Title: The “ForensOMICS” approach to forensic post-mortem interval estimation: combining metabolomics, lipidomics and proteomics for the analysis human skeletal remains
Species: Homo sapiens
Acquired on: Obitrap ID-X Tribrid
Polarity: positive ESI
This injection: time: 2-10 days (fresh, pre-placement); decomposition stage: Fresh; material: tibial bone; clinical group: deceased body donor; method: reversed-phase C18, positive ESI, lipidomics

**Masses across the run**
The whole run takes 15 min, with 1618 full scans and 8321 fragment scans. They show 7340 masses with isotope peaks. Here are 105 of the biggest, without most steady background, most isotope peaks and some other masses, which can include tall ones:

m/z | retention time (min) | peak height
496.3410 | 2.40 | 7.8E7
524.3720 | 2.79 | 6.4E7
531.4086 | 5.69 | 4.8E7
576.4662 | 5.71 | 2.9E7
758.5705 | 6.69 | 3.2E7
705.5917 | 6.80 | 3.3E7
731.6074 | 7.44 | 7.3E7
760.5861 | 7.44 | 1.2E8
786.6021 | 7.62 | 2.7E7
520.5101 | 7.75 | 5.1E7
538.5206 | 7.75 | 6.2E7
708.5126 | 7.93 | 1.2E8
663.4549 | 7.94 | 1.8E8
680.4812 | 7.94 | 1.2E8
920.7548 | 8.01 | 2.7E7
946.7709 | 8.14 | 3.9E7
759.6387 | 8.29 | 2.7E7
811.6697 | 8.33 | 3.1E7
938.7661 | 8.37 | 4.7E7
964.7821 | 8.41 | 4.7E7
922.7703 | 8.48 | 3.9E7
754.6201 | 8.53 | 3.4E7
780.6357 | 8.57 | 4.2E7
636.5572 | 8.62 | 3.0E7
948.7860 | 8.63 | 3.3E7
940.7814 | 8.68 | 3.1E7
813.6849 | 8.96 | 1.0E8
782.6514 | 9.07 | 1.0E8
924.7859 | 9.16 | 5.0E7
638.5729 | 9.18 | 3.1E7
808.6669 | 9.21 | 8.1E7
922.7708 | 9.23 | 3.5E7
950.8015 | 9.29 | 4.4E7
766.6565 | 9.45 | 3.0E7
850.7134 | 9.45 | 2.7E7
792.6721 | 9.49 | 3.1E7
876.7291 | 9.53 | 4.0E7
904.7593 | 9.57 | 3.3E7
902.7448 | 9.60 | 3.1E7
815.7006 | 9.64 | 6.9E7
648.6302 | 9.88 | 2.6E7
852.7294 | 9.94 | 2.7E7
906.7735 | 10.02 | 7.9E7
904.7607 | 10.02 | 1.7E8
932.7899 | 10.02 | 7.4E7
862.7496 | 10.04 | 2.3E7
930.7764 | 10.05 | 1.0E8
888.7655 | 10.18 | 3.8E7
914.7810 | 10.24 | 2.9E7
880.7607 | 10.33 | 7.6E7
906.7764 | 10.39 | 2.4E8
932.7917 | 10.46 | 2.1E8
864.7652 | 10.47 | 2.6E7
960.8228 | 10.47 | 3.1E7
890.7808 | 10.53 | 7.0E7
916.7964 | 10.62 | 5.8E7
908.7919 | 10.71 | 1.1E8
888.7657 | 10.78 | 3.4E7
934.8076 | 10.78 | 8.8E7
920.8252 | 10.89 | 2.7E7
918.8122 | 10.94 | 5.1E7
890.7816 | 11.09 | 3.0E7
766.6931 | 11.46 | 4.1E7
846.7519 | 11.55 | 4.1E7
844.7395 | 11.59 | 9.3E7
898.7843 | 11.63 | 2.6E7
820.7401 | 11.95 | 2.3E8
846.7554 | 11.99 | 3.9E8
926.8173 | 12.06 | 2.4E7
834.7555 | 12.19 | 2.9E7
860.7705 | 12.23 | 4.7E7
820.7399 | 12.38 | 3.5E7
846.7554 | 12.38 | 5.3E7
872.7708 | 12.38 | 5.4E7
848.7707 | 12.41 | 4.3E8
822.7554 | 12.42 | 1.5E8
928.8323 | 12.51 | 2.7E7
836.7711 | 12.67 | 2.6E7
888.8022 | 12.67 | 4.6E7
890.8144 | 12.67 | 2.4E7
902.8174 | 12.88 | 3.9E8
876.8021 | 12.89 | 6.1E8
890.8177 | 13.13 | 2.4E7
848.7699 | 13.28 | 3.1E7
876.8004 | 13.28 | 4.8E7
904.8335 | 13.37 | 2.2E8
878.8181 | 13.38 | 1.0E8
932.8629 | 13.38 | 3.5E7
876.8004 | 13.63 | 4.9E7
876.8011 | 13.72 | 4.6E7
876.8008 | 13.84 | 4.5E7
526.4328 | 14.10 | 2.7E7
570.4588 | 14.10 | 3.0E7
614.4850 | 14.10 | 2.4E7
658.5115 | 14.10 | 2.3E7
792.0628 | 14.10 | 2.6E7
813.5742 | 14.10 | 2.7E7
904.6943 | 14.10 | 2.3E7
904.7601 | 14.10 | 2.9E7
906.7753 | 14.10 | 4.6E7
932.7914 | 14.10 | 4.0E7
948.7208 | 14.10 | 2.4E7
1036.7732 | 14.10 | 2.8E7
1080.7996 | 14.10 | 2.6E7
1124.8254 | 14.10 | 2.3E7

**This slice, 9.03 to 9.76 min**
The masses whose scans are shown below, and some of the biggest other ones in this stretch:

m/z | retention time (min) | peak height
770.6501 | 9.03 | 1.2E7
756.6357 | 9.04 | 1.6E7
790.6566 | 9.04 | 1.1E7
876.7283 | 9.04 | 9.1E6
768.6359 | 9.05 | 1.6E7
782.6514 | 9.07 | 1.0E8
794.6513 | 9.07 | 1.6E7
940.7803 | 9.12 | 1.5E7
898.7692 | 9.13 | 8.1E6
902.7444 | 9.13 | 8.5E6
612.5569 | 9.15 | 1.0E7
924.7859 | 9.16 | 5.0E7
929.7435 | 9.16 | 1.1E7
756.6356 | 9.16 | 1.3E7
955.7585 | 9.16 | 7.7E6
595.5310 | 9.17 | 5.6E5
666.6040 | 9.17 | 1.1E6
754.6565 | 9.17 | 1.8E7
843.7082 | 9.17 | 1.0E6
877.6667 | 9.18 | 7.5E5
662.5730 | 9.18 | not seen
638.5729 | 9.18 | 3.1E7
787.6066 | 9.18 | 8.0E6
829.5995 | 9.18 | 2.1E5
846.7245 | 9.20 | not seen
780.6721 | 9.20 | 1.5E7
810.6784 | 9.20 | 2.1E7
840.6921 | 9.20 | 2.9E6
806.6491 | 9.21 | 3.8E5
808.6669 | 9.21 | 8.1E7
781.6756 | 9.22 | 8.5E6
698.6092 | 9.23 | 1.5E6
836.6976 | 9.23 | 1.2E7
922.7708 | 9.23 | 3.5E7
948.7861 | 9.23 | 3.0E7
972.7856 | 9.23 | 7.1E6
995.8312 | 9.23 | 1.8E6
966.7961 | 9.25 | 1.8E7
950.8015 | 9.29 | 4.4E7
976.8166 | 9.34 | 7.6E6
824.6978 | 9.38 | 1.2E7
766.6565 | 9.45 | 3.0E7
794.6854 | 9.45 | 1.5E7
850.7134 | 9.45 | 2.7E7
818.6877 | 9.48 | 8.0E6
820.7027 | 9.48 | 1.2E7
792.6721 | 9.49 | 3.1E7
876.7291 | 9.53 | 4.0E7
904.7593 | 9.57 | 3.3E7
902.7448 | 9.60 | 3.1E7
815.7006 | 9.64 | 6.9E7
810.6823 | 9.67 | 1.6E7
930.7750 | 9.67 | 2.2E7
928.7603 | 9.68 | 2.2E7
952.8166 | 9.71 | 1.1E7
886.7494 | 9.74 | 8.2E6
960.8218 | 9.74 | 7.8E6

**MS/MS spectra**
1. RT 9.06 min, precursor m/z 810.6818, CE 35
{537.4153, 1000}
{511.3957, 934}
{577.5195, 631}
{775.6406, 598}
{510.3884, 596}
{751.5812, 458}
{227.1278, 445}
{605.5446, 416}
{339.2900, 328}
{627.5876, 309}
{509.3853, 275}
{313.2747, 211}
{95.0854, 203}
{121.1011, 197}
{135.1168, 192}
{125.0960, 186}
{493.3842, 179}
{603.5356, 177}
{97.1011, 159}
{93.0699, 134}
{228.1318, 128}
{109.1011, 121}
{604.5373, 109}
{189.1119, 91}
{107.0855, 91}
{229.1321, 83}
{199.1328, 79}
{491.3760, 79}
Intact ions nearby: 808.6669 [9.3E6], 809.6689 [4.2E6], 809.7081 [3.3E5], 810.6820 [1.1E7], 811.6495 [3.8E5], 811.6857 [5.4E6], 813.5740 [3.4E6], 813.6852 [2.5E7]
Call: Ion C48H92NO8+, likely [M+NH4]+ of C48H88O8; structure open. Estimated probability 0.70.
Assigned peaks: 603.5356 = C39H71O4+ | 577.5195 = C37H69O4+ | 537.4153 = C32H57O6+ | 509.3853 = C30H53O6+ | 339.2900 = C21H39O3+ | 313.2747 = C19H37O3+ | 227.1278 = C12H19O4+ | 199.1328 = C11H19O3+ | 189.1119 = C9H17O4+ | 125.0960 = C8H13O+ | 109.1011 = C8H13+ | 107.0855 = C8H11+ | 97.1011 = C7H13+ | 95.0854 = C7H11+ | 93.0699 = C7H9+

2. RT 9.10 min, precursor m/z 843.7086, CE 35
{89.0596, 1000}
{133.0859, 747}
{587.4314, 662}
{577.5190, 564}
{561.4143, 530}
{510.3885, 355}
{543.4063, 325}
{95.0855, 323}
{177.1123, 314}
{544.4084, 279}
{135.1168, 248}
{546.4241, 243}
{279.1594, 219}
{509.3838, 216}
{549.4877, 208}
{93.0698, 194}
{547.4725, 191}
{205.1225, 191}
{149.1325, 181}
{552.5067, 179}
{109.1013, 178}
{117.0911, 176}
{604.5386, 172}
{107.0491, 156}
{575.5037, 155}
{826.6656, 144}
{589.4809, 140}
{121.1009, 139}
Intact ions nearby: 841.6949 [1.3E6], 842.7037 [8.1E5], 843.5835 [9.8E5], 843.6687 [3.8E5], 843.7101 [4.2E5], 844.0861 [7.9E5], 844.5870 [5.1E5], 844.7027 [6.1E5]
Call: Best ion formula, uncertain: C48H95N2O9+. Another ion of the same compound would help confirm this. Estimated probability 0.69. The spectrum may be mixed.
Assigned peaks: 589.4809 = C32H65N2O7+ | 577.5190 = C37H69O4+ | 549.4877 = C35H65O4+ | 279.1594 = C16H23O4+ | 205.1225 = C13H17O2+ | 149.1325 = C11H17+ | 117.0911 = C6H13O2+ | 109.1013 = C8H13+ | 107.0491 = C7H7O+ | 95.0855 = C7H11+ | 93.0698 = C7H9+

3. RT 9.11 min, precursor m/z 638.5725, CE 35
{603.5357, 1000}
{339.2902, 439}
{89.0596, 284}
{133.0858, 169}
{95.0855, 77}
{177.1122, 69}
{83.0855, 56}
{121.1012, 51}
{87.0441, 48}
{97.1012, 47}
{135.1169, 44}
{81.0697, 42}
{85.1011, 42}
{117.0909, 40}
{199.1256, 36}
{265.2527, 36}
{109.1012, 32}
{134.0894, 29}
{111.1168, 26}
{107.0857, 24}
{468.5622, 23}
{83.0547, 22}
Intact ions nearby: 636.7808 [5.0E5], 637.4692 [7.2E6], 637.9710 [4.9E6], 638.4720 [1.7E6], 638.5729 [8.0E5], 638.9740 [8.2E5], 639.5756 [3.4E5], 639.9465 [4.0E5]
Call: Ion C39H76NO5+, likely [M+NH4]+ of C39H72O5; structure open. Estimated probability 0.98. Likely class: Glycerolipids.
Assigned peaks: 603.5357 = C39H71O4+ | 339.2902 = C21H39O3+ | 97.1012 = C7H13+ | 95.0855 = C7H11+ | 87.0441 = C4H7O2+ | 85.1011 = C6H13+ | 83.0855 = C6H11+ | 81.0697 = C6H9+

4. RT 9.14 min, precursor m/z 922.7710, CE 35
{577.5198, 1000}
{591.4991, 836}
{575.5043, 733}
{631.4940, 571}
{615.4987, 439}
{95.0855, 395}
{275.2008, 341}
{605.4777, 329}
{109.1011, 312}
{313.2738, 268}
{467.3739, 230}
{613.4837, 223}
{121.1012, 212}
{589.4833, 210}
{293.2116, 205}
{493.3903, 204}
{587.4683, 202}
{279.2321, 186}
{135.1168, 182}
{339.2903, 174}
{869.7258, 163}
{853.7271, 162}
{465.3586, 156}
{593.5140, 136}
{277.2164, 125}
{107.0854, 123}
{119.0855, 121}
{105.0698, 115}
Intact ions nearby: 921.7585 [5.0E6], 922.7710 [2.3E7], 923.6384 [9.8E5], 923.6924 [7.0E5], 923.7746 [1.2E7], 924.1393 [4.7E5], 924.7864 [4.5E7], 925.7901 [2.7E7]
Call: Best ion formula, uncertain: C55H104NO9+.
Assigned peaks: 869.7258 = C55H97O7+ | 605.4777 = C37H65O6+ | 593.5140 = C37H69O5+ | 591.4991 = C37H67O5+ | 589.4833 = C37H65O5+ | 577.5198 = C37H69O4+ | 575.5043 = C37H67O4+ | 493.3903 = C30H53O5+ | 467.3739 = C28H51O5+ | 465.3586 = C28H49O5+ | 339.2903 = C21H39O3+ | 313.2738 = C19H37O3+ | 293.2116 = C18H29O3+ | 279.2321 = C18H31O2+ | 277.2164 = C18H29O2+ | 275.2008 = C18H27O2+ | 119.0855 = C9H11+ | 109.1011 = C8H13+ | 107.0854 = C8H11+ | 105.0698 = C8H9+ | 95.0855 = C7H11+

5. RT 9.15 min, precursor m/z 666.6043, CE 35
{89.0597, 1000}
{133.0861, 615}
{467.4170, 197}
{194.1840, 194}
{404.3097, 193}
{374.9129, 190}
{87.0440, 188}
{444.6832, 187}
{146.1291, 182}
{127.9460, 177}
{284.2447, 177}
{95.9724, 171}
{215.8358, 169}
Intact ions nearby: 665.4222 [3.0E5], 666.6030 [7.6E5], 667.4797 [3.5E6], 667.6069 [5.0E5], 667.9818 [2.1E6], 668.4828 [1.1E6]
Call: Ion C41H80NO5+, likely [M+NH4]+ of C41H76O5; structure open. This scan alone may not settle the call. Estimated probability 0.93.
Assigned peaks: 87.0440 = C4H7O2+

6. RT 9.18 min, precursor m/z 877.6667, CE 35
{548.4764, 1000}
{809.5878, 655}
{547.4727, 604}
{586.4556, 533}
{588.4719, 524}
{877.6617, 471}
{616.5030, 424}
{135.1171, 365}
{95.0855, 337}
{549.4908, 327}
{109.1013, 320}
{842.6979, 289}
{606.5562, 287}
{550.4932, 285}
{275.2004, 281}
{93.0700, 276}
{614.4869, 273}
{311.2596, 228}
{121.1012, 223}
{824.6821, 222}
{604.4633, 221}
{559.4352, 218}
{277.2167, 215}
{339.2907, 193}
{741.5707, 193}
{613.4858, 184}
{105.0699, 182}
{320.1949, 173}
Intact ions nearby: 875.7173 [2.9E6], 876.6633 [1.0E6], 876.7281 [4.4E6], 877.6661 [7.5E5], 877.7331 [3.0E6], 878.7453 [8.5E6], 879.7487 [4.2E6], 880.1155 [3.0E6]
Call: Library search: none. No confident formula. Low-mass fragments fit 109.1013 C8H13+, 105.0699 C8H9+, 95.0855 C7H11+, 93.0700 C7H9+. The spectrum may be mixed.

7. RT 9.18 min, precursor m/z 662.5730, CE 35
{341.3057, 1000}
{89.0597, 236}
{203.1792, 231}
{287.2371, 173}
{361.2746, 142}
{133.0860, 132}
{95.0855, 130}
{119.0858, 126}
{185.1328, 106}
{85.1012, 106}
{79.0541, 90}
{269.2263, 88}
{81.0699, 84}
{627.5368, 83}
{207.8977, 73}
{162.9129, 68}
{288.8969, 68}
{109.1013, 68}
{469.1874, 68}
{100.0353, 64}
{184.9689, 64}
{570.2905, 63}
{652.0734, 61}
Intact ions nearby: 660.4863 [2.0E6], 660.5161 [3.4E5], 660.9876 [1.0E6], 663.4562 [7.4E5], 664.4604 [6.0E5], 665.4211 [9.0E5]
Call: Fragments are those of a diacylglycerol. Mass fits DG 18:0_20:4, C41H72O5, as [M+NH4]+.
Assigned peaks: 627.5368 = C41H71O4+ | 361.2746 = C23H37O3+ | 341.3057 = C21H41O3+ | 287.2371 = C20H31O+ | 269.2263 = C20H29+ | 203.1792 = C15H23+ | 185.1328 = C14H17+ | 119.0858 = C9H11+ | 109.1013 = C8H13+ | 95.0855 = C7H11+ | 85.1012 = C6H13+ | 81.0699 = C6H9+ | 79.0541 = C6H7+

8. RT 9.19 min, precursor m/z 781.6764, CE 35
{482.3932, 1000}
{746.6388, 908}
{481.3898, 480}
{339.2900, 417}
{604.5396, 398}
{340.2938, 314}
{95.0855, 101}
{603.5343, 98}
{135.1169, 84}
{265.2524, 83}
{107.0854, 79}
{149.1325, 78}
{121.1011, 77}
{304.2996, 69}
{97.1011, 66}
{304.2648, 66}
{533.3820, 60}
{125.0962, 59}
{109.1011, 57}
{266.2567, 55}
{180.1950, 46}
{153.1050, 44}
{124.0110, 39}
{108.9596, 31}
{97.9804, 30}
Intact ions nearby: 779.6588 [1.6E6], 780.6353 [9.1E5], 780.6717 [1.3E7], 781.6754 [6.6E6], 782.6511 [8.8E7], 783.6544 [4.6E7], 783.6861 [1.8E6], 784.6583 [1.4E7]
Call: Ion C47H90NO7+, likely [M+NH4]+ of C47H86O7; structure open. The selected precursor is its M+1 isotope peak. Estimated probability 0.90.

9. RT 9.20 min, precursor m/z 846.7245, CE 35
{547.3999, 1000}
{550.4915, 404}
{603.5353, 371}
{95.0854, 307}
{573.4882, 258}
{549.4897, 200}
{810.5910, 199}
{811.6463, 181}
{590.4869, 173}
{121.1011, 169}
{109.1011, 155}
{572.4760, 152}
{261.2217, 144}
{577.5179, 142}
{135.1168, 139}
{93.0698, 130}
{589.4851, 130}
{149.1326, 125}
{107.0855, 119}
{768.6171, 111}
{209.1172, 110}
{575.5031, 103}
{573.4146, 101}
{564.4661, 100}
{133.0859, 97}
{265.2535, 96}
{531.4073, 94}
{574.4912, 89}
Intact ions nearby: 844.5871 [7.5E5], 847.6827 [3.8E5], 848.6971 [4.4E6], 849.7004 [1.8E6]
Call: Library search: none. No confident formula. Low-mass fragments fit 149.1326 C11H17+, 109.1011 C8H13+, 107.0855 C8H11+, 95.0854 C7H11+, 93.0698 C7H9+.

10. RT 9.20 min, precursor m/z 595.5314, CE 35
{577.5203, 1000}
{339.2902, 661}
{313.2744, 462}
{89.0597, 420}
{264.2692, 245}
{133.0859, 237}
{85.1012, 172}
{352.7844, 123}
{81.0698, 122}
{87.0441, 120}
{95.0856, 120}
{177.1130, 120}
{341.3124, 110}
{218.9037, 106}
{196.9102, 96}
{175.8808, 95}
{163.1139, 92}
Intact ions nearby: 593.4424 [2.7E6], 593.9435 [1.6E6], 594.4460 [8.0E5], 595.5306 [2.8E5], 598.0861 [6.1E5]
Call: Ion C37H71O5+, likely [M+H]+ of C37H70O5; structure open. Estimated probability 0.95. Likely class: Glycerolipids.
Assigned peaks: 577.5203 = C37H69O4+ | 339.2902 = C21H39O3+ | 313.2744 = C19H37O3+ | 95.0856 = C7H11+ | 87.0441 = C4H7O2+ | 85.1012 = C6H13+ | 81.0698 = C6H9+

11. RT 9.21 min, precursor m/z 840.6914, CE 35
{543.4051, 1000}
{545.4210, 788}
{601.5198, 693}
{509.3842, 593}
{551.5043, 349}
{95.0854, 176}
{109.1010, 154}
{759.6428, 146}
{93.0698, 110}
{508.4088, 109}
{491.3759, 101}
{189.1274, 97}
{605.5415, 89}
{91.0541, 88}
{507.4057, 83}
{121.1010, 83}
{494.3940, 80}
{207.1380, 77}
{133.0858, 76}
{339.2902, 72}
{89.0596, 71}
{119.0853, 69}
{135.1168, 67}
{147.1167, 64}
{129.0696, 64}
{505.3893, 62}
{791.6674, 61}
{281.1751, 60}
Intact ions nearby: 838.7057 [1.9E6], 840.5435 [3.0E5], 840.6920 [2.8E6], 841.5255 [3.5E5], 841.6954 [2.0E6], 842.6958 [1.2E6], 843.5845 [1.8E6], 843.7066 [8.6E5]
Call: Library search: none. No confident formula. Low-mass fragments fit 147.1167 C11H15+, 129.0696 C10H9+, 119.0853 C9H11+, 109.1010 C8H13+, 95.0854 C7H11+, 93.0698 C7H9+, 91.0541 C7H7+, 89.0596 C4H9O2+.

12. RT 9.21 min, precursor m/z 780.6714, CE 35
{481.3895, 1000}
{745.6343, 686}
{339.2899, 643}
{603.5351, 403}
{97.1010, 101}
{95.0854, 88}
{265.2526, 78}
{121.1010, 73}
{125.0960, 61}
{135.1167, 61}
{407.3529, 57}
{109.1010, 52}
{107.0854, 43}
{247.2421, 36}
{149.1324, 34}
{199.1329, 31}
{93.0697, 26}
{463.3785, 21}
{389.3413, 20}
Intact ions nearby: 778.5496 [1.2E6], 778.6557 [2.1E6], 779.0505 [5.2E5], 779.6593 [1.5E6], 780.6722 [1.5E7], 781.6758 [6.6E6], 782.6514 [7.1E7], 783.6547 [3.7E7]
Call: Ion C47H90NO7+, likely [M+NH4]+ of C47H86O7; structure open. Estimated probability 0.98.
Assigned peaks: 745.6343 = C47H85O6+ | 603.5351 = C39H71O4+ | 481.3895 = C29H53O5+ | 407.3529 = C26H47O3+ | 339.2899 = C21H39O3+ | 265.2526 = C18H33O+ | 125.0960 = C8H13O+ | 109.1010 = C8H13+ | 107.0854 = C8H11+ | 97.1010 = C7H13+ | 95.0854 = C7H11+

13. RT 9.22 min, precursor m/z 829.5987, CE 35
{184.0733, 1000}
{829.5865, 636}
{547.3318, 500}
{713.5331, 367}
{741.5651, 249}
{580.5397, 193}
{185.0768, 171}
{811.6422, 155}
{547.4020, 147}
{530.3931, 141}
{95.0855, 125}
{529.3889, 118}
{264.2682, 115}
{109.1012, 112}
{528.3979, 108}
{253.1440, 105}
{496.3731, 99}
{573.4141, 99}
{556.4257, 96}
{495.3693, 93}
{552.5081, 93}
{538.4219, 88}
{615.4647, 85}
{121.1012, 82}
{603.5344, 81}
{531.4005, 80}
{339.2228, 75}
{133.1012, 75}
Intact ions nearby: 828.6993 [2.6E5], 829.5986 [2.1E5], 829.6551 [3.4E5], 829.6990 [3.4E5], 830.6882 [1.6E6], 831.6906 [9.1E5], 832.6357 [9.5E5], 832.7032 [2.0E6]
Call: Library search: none. No confident formula. Low-mass fragments fit 109.1012 C8H13+, 95.0855 C7H11+. The spectrum may be mixed.

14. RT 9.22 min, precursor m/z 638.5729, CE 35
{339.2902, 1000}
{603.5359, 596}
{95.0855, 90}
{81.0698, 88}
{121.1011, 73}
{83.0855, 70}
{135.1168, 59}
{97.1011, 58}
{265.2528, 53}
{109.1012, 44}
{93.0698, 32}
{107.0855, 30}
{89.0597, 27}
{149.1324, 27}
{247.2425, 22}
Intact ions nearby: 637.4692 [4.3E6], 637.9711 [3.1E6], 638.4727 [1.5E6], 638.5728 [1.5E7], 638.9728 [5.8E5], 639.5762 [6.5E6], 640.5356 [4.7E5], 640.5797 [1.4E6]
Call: [M+NH4]+ of DG 18:1_18:1, C39H72O5 (rule-based lipid annotation). Chain lengths come from the fragments; sn-positions and double-bond positions are open.
Assigned peaks: 603.5359 = C39H71O4+ | 339.2902 = C21H39O3+ | 265.2528 = C18H33O+ | 109.1012 = C8H13+ | 97.1011 = C7H13+ | 95.0855 = C7H11+ | 83.0855 = C6H11+ | 81.0698 = C6H9+

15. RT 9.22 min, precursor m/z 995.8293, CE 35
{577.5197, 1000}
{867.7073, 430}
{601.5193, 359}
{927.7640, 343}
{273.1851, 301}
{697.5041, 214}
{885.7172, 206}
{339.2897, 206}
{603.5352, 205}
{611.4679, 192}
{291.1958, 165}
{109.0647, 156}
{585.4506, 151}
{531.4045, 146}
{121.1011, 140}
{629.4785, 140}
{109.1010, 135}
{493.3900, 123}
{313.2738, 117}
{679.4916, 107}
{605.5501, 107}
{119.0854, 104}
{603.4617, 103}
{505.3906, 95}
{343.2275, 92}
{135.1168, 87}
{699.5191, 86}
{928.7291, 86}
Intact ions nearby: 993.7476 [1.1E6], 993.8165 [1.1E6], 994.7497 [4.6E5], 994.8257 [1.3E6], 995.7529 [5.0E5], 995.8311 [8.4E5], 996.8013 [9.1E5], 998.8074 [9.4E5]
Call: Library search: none. No confident formula. Mass differences fit C5H8 to 927.7640. Low-mass fragments fit 119.0854 C9H11+, 109.1010 C8H13+, 109.0647 C7H9O+.

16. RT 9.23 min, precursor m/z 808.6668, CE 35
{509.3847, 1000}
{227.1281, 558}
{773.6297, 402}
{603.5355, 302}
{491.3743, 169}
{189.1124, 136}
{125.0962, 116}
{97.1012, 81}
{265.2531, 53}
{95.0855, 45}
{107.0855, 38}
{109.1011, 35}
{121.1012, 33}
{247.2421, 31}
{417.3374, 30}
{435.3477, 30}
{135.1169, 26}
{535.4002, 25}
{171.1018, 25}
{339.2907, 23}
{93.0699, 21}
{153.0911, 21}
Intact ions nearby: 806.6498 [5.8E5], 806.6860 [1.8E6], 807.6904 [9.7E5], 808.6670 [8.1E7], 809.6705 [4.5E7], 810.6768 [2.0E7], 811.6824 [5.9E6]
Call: Best ion formula, uncertain: C48H90NO8+.
Assigned peaks: 773.6297 = C48H85O7+ | 603.5355 = C39H71O4+ | 509.3847 = C30H53O6+ | 491.3743 = C30H51O5+ | 265.2531 = C18H33O+ | 227.1281 = C12H19O4+ | 189.1124 = C9H17O4+ | 125.0962 = C8H13O+ | 97.1012 = C7H13+ | 95.0855 = C7H11+

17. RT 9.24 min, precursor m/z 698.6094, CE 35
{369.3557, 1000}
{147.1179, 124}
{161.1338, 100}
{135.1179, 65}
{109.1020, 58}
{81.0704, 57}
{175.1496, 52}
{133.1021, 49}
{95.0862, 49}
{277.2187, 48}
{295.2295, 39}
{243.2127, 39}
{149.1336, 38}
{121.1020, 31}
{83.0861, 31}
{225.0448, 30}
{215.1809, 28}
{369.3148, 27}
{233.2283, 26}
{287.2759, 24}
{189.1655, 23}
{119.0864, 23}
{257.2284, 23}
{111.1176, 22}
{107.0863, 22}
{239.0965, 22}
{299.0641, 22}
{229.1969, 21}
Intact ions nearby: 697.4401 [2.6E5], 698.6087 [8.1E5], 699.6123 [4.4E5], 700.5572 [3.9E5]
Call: Best ion formula, uncertain: C45H80NO4+. This scan alone may not settle the call. Some main peaks are unassigned, so the spectrum may be mixed.

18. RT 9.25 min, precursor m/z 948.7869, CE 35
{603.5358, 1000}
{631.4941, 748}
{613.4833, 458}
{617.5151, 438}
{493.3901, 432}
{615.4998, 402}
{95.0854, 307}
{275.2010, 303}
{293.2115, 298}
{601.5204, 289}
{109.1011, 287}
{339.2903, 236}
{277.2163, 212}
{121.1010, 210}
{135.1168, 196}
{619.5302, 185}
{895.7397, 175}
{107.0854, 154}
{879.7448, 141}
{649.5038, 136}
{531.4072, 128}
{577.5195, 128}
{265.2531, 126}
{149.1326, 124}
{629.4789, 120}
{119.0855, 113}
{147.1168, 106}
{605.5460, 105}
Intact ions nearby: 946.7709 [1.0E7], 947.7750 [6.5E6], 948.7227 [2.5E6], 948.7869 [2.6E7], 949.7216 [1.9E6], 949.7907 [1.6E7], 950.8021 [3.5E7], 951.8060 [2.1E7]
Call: Best ion formula, uncertain: C57H106NO9+.
Assigned peaks: 895.7397 = C57H99O7+ | 649.5038 = C39H69O7+ | 631.4941 = C39H67O6+ | 619.5302 = C39H71O5+ | 617.5151 = C39H69O5+ | 615.4998 = C39H67O5+ | 603.5358 = C39H71O4+ | 601.5204 = C39H69O4+ | 577.5195 = C37H69O4+ | 493.3901 = C30H53O5+ | 339.2903 = C21H39O3+ | 293.2115 = C18H29O3+ | 277.2163 = C18H29O2+ | 275.2010 = C18H27O2+ | 265.2531 = C18H33O+ | 149.1326 = C11H17+ | 147.1168 = C11H15+ | 119.0855 = C9H11+ | 109.1011 = C8H13+ | 107.0854 = C8H11+ | 95.0854 = C7H11+

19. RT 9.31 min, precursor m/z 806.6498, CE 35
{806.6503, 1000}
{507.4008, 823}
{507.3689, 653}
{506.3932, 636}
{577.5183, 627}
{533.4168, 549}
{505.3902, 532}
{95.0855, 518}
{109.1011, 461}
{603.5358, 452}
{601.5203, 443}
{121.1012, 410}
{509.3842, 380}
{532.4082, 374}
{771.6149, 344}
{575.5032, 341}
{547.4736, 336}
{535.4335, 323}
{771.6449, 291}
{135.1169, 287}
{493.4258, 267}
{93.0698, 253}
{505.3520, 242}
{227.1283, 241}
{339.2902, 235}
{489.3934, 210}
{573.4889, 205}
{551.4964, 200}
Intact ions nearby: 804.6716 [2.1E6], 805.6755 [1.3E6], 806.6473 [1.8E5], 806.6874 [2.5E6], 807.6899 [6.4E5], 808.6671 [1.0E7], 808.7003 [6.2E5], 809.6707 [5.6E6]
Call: [M+Na]+ of HexCer 40:1;O2, C46H89NO8. Another ion of the same compound would help confirm this. Estimated probability 0.91.
Assigned peaks: 806.6503 = C46H89NNaO8+ precursor | 603.5358 = C39H71O4+ | 547.4736 = C35H63O4+ | 533.4168 = C31H58NaO5+ | 509.3842 = C30H53O6+ | 507.4008 = C29H56NaO5+ | 493.4258 = C31H57O4+ | 339.2902 = C21H39O3+ | 227.1283 = C12H19O4+ | 109.1011 = C8H13+ | 95.0855 = C7H11+ | 93.0698 = C7H9+

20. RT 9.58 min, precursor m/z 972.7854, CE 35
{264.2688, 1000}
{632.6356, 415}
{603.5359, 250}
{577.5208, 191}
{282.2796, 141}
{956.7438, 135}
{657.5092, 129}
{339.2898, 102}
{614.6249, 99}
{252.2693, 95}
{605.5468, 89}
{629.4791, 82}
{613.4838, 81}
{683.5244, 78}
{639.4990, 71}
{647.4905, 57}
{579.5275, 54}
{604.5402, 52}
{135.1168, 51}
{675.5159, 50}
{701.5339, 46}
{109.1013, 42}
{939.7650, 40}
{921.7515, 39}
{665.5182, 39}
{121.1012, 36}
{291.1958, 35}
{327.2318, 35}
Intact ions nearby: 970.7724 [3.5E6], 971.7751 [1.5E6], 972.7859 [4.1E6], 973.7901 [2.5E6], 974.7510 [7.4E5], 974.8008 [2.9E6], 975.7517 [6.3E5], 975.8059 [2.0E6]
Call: Best ion formula, uncertain: C57H107NNaO9+. Another ion of the same compound would help confirm this. Estimated probability 0.80.
Assigned peaks: 701.5339 = C41H74NaO7+ | 683.5244 = C41H72NaO6+ | 675.5159 = C39H72NaO7+ | 647.4905 = C39H67O7+ | 632.6356 = C42H82NO2+ | 614.6249 = C42H80NO+ | 605.5468 = C37H74NaO4+ | 603.5359 = C39H71O4+ | 577.5208 = C37H69O4+ | 339.2898 = C21H39O3+ | 282.2796 = C18H36NO+ | 264.2688 = C18H34N+ | 252.2693 = C17H34N+ | 109.1013 = C8H13+

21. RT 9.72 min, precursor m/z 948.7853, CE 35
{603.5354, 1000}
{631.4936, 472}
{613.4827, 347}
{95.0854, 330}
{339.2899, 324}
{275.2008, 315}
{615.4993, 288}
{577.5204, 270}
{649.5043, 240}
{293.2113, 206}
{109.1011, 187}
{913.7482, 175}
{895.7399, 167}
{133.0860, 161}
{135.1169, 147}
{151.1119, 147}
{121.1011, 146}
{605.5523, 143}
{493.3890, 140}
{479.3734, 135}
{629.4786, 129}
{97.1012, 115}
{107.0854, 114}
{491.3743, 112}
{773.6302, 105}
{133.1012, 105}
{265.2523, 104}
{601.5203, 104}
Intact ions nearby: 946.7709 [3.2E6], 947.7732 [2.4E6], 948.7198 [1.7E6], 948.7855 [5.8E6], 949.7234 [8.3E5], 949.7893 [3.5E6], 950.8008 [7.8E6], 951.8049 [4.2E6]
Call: Best ion formula, uncertain: C57H106NO9+.
Assigned peaks: 913.7482 = C57H101O8+ | 895.7399 = C57H99O7+ | 773.6302 = C48H85O7+ | 649.5043 = C39H69O7+ | 631.4936 = C39H67O6+ | 615.4993 = C39H67O5+ | 605.5523 = C39H73O4+ | 603.5354 = C39H71O4+ | 601.5203 = C39H69O4+ | 577.5204 = C37H69O4+ | 493.3890 = C30H53O5+ | 491.3743 = C30H51O5+ | 479.3734 = C29H51O5+ | 339.2899 = C21H39O3+ | 293.2113 = C18H29O3+ | 275.2008 = C18H27O2+ | 265.2523 = C18H33O+ | 151.1119 = C10H15O+ | 109.1011 = C8H13+ | 107.0854 = C8H11+ | 97.1012 = C7H13+ | 95.0854 = C7H11+

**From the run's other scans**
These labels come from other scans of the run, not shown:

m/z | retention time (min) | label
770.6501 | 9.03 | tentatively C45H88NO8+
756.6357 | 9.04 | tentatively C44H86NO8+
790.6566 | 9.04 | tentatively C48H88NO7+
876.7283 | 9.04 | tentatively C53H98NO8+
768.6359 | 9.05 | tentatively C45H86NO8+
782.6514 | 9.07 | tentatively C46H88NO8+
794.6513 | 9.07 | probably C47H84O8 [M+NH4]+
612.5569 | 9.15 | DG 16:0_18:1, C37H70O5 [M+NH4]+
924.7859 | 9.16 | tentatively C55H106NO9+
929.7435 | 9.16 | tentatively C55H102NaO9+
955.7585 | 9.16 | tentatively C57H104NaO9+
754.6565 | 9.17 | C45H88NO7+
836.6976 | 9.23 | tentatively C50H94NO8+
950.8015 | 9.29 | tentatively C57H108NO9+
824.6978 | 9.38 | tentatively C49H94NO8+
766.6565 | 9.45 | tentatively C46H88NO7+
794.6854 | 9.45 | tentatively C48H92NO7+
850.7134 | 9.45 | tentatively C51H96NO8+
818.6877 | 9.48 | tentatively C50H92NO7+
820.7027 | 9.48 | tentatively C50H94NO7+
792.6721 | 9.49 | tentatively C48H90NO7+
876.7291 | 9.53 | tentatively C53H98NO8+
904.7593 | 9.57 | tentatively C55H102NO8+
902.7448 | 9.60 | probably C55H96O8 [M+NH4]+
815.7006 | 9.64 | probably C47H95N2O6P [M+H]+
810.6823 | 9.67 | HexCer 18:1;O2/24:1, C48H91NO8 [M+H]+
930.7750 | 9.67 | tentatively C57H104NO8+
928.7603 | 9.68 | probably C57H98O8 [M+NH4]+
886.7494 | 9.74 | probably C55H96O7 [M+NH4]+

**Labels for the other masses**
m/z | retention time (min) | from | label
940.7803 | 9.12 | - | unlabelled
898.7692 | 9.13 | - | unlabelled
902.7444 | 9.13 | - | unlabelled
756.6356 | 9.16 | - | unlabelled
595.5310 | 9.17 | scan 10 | probably C37H70O5 [M+H]+
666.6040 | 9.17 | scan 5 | probably C41H76O5 [M+NH4]+
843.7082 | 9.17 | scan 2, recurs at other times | tentatively C48H95N2O9+ (the spectrum may be mixed) (perhaps background, or a peak's tail)
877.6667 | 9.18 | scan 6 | unlabelled
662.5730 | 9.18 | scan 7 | DG 18:0_20:4, C41H72O5 [M+NH4]+ (not in the survey scan, so doubtful)
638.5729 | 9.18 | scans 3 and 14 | DG 18:1_18:1, C39H72O5 [M+NH4]+
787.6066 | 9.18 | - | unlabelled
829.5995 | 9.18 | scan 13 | unlabelled
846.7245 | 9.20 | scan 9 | unlabelled
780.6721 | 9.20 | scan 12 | probably C47H86O7 [M+NH4]+
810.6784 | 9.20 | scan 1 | probably C48H88O8 [M+NH4]+
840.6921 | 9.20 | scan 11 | unlabelled
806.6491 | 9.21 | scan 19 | likely HexCer 40:1;O2, C46H89NO8 [M+Na]+
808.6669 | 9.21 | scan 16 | tentatively C48H90NO8+
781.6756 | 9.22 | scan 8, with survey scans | probably an isotope peak of 780.6721
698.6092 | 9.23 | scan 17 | tentatively C45H80NO4+ (the spectrum may be mixed)
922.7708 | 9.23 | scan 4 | tentatively C55H104NO9+
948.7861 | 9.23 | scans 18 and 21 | tentatively C57H106NO9+
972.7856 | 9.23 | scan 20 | tentatively C57H107NNaO9+
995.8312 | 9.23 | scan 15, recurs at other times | unlabelled (perhaps background, or a peak's tail)
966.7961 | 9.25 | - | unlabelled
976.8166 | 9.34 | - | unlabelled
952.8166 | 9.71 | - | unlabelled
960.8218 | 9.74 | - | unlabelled